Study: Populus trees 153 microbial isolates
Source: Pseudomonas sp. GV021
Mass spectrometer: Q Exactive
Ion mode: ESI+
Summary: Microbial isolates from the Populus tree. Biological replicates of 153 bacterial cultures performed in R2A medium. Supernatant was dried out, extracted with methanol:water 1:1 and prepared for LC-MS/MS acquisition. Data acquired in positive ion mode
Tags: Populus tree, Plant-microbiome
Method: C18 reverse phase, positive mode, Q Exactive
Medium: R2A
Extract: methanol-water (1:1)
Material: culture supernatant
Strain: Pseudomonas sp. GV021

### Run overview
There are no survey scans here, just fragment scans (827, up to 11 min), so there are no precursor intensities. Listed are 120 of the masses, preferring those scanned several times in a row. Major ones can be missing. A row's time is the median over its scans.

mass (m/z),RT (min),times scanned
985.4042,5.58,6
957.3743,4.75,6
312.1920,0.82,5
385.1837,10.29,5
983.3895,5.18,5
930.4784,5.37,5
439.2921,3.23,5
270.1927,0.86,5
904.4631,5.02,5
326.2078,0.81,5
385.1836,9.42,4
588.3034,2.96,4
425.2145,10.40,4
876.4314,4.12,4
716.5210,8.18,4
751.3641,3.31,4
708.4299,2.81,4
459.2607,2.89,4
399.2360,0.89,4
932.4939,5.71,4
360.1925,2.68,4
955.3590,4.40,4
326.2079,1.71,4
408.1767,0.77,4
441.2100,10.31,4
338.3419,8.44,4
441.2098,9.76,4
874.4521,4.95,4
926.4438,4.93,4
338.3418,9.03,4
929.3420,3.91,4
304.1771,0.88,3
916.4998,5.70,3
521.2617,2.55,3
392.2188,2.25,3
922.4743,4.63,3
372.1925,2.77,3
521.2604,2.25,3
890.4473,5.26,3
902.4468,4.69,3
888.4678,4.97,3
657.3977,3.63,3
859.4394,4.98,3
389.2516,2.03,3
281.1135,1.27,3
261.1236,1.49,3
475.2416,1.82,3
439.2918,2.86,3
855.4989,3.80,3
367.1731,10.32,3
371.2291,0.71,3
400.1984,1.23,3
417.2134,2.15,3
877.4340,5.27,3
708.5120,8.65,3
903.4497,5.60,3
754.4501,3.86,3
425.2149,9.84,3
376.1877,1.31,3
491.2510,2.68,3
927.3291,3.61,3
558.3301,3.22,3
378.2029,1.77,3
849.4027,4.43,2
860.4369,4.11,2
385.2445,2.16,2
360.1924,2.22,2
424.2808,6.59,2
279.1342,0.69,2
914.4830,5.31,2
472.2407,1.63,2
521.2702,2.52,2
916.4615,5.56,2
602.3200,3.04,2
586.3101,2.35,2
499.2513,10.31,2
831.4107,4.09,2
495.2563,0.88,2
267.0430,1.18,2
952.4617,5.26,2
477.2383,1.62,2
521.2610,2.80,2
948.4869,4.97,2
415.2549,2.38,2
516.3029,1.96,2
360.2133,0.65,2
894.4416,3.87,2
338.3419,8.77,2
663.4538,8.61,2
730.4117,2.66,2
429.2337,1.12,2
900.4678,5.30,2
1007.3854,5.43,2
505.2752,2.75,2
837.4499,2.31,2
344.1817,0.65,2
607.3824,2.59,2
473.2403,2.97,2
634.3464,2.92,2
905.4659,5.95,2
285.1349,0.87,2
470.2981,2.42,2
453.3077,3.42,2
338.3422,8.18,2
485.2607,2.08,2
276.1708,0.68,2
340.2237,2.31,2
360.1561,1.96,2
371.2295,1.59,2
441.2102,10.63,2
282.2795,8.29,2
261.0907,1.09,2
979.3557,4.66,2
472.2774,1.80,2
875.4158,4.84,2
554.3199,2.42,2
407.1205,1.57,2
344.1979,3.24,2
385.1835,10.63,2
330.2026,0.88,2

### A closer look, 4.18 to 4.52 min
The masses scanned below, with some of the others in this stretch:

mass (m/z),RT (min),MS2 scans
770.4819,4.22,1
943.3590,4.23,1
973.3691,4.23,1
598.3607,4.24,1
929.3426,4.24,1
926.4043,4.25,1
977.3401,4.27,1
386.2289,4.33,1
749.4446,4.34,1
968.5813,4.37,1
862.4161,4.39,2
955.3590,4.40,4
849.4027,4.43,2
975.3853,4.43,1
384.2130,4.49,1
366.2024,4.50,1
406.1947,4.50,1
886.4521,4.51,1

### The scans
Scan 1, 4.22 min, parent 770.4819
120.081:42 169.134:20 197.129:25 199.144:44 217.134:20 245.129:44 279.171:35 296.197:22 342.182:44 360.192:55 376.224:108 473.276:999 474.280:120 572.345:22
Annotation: Ion C40H64N7O8+, likely [M+H]+ of C40H63N7O8; structure open. (p = 0.96).
Ranked candidates for C40H63N7O8 [M+H]+:
CC(C)CC(NC(=O)C(Cc1ccccc1)NC(=O)C1CCCN1C(=O)C1CCCN1C(=O)C(NC(=O)C(NC(=O)C(N)C(C)C)C(C)C)C(C)C)C(=O)O (in silico) (15%)
something else (85%)
Annotated peaks:
473.276: C25H37N4O5+
342.182: C19H24N3O3+
245.129: C14H17N2O2+
199.144: C10H19N2O2+
120.081: C8H10N+

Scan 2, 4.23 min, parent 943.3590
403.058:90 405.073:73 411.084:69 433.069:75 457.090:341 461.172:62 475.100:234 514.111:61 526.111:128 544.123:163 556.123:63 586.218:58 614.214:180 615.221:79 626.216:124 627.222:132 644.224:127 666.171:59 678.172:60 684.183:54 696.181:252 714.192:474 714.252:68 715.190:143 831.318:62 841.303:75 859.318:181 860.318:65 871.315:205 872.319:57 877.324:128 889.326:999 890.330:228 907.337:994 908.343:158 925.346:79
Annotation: Losses from the precursor: 2 H2O to 907.337, 3 H2O to 889.326.

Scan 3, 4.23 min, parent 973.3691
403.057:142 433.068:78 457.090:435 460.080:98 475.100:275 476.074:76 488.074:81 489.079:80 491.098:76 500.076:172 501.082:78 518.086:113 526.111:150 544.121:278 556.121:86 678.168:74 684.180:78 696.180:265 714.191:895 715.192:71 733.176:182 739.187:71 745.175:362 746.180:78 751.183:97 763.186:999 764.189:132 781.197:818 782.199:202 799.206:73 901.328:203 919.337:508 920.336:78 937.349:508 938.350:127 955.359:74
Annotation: Losses from the precursor: 2 H2O to 937.349, 3 H2O to 919.337.

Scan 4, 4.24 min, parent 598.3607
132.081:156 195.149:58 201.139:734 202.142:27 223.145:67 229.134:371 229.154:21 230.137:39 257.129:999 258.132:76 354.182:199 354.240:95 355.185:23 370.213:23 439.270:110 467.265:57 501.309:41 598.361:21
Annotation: Ion C32H48N5O6+, likely [M+H]+ of C32H47N5O6; structure open. (p = 0.79).
Annotated peaks:
598.361: precursor
467.265: C26H35N4O4+
439.270: C25H35N4O3+
354.240: C18H32N3O4+
354.182: C20H24N3O3+
257.129: C15H17N2O2+
229.134: C14H17N2O+
223.145: C12H19N2O2+
201.139: C13H17N2+
195.149: C11H19N2O+
132.081: C9H10N+

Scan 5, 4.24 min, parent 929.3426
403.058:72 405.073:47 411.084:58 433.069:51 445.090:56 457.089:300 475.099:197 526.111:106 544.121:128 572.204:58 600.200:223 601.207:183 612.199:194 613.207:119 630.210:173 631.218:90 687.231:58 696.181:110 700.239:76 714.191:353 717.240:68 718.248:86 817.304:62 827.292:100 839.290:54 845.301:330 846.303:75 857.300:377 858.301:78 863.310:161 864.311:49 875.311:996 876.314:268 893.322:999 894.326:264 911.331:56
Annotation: Losses from the precursor: 2 H2O to 893.322, 3 H2O to 875.311.

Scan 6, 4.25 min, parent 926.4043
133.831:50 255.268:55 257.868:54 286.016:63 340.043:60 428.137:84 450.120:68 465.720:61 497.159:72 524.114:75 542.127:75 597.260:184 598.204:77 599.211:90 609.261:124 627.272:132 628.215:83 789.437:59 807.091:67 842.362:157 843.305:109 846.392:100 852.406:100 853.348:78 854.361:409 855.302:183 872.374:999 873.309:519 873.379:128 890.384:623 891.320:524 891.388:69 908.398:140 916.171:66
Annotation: Losses from the precursor: 2 H2O to 890.384, 3 H2O to 872.374.

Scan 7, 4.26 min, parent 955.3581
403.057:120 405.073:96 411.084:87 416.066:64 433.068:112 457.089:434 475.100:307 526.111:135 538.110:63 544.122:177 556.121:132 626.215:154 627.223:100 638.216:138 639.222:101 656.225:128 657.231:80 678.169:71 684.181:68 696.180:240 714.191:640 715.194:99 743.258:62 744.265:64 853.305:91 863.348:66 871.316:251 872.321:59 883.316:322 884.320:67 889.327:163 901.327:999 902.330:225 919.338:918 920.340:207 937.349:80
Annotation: Losses from the precursor: 2 H2O to 919.338, 3 H2O to 901.327.

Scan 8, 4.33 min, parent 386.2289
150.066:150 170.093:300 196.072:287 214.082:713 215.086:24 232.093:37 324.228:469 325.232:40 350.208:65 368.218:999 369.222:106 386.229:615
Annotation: Best ion formula, uncertain: C18H32N3O6+. (p = 0.67).
Annotated peaks:
386.229: precursor
368.218: C18H30N3O5+
350.208: C18H28N3O4+
324.228: C17H30N3O3+
214.082: C8H12N3O4+
196.072: C8H10N3O3+
170.093: C7H12N3O2+
150.066: C7H8N3O+

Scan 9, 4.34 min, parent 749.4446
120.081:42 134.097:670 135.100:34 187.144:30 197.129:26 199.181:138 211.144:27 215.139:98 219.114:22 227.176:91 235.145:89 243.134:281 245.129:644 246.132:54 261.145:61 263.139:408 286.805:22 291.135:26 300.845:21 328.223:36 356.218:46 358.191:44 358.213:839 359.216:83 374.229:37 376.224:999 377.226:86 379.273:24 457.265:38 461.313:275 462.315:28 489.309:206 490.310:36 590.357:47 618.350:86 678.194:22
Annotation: Ion C37H61N6O10+, likely [M+H]+ of C37H60N6O10; structure open. (p = 0.91).
Annotated peaks:
618.350: C31H48N5O8+
590.357: C30H48N5O7+
376.224: C20H30N3O4+
358.213: C20H28N3O3+
358.191: C23H24N3O+
356.218: C17H30N3O5+
263.139: C14H19N2O3+
261.145: C11H21N2O5+
245.129: C14H17N2O2+
243.134: C11H19N2O4+
235.145: C13H19N2O2+
227.176: C12H23N2O2+
215.139: C10H19N2O3+
199.181: C11H23N2O+
134.097: C9H12N+
120.081: C8H10N+

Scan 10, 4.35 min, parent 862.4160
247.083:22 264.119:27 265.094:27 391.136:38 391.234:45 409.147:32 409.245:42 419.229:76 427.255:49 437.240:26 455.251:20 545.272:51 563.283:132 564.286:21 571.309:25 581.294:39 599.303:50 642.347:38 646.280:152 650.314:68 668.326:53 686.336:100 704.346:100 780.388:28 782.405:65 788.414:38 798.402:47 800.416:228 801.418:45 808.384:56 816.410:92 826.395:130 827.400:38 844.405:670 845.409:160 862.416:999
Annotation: Losses from the precursor: H2O to 844.405, 2 H2O to 826.395, CH2O2 to 816.410.

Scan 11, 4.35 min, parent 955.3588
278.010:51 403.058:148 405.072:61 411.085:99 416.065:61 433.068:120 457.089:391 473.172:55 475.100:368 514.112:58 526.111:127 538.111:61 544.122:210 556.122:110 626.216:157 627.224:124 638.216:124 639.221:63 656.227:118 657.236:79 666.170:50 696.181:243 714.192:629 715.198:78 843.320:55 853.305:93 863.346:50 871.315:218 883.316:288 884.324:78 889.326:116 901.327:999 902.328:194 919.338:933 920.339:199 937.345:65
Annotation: Losses from the precursor: 2 H2O to 919.338, 3 H2O to 901.327.

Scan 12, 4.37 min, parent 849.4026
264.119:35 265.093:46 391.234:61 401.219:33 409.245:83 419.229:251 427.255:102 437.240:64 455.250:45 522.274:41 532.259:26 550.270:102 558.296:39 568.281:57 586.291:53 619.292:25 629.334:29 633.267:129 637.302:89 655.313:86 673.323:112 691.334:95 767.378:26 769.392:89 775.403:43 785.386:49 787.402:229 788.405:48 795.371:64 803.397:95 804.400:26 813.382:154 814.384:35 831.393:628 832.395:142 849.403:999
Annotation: Losses from the precursor: H2O to 831.393, 2 H2O to 813.382, CH2O2 to 803.397, 3 H2O to 795.371.

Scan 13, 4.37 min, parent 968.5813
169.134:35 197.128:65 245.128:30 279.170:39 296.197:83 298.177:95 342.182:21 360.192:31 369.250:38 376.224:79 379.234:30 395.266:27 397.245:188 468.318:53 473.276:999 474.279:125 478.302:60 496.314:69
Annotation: [M+H]+ of C49H77N9O11; a weak lead is CC(C)CC(NC(=O)C(Cc1ccccc1)NC(=O)C1CCCN1C(=O)C1CCCN1C(=O)C(NC(=O)C(NC(=O)C(NC(=O)C1CCCN1C(=O)C(N)C(C)O)C(C)C)C(C)C)C(C)C)C(=O)O or something close to it. (p = 0.50). Likely class: Polypeptides.
Ranked candidates for C49H77N9O11 [M+H]+:
CC(C)CC(NC(=O)C(Cc1ccccc1)NC(=O)C1CCCN1C(=O)C1CCCN1C(=O)C(NC(=O)C(NC(=O)C(NC(=O)C1CCCN1C(=O)C(N)C(C)O)C(C)C)C(C)C)C(C)C)C(=O)O (38%)
something else (62%)
Annotated peaks:
296.197: C15H26N3O3+
197.128: C10H17N2O2+

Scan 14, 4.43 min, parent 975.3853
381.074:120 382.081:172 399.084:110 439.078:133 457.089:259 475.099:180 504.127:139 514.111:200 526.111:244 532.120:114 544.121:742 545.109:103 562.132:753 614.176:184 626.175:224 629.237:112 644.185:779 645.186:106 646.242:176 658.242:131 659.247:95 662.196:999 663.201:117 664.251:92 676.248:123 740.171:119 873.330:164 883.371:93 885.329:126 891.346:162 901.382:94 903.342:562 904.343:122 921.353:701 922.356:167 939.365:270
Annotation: Losses from the precursor: 2 H2O to 939.365, 3 H2O to 921.353.

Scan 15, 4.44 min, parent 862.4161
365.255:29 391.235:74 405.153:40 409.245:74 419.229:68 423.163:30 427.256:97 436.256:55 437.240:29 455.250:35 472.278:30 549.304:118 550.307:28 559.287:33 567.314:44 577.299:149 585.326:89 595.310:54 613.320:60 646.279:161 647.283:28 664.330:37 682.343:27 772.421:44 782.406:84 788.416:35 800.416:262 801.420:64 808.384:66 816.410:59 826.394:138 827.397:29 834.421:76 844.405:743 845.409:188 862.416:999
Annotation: Best ion formula, uncertain: C51H60NO11+. (p = 0.53).
Annotated peaks:
862.416: precursor
844.405: C51H58NO10+
834.421: C50H60NO10+
826.394: C51H56NO9+
816.410: C50H58NO9+
808.384: C51H54NO8+
800.416: C50H58NO8+
788.416: C49H58NO8+
782.406: C50H56NO7+
772.421: C49H58NO7+
646.279: C40H40NO7+
595.310: C31H47O11+
585.326: C30H49O11+
577.299: C31H45O10+
549.304: C30H45O9+
455.250: C20H39O11+
436.256: C20H38NO9+
427.256: C19H39O10+
419.229: C20H35O9+
409.245: C19H37O9+

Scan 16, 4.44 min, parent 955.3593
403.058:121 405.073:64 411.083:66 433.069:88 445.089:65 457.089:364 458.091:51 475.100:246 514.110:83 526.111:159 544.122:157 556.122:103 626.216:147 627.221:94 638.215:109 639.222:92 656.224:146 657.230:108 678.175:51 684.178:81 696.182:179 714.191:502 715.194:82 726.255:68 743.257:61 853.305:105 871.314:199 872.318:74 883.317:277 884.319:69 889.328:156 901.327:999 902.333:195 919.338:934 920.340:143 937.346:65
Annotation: Losses from the precursor: 2 H2O to 919.338, 3 H2O to 901.327.

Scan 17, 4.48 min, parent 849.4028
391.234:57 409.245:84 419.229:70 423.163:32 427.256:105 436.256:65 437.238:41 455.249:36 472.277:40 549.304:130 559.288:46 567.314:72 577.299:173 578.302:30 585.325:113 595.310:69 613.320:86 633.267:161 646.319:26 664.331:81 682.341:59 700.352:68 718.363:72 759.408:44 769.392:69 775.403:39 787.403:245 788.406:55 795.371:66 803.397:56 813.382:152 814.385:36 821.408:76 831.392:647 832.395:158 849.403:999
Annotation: Losses from the precursor: H2O to 831.392, CO to 821.408, 2 H2O to 813.382, 3 H2O to 795.371.

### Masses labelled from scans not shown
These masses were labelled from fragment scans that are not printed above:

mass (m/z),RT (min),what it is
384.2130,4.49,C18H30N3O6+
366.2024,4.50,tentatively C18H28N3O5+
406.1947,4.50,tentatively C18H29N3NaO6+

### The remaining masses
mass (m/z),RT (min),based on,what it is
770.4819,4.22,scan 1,probably C40H63N7O8 [M+H]+
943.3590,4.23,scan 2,not assigned
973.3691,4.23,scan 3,not assigned
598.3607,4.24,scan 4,probably C32H47N5O6 [M+H]+
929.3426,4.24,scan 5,not assigned
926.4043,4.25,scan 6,not assigned
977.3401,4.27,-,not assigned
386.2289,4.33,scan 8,tentatively C18H32N3O6+
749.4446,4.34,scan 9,probably C37H60N6O10 [M+H]+
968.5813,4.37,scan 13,"tentatively CC(C)CC(NC(=O)C(Cc1ccccc1)NC(=O)C1CCCN1C(=O)C1CCCN1C(=O)C(NC(=O)C(NC(=O)C(NC(=O)C1CCCN1C(=O)C(N)C(C)O)C(C)C)C(C)C)C(C)C)C(=O)O or an isomer, C49H77N9O11 [M+H]+"
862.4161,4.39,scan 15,tentatively C51H60NO11+
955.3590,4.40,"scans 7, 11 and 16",not assigned
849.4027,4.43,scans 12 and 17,not assigned
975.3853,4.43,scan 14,not assigned
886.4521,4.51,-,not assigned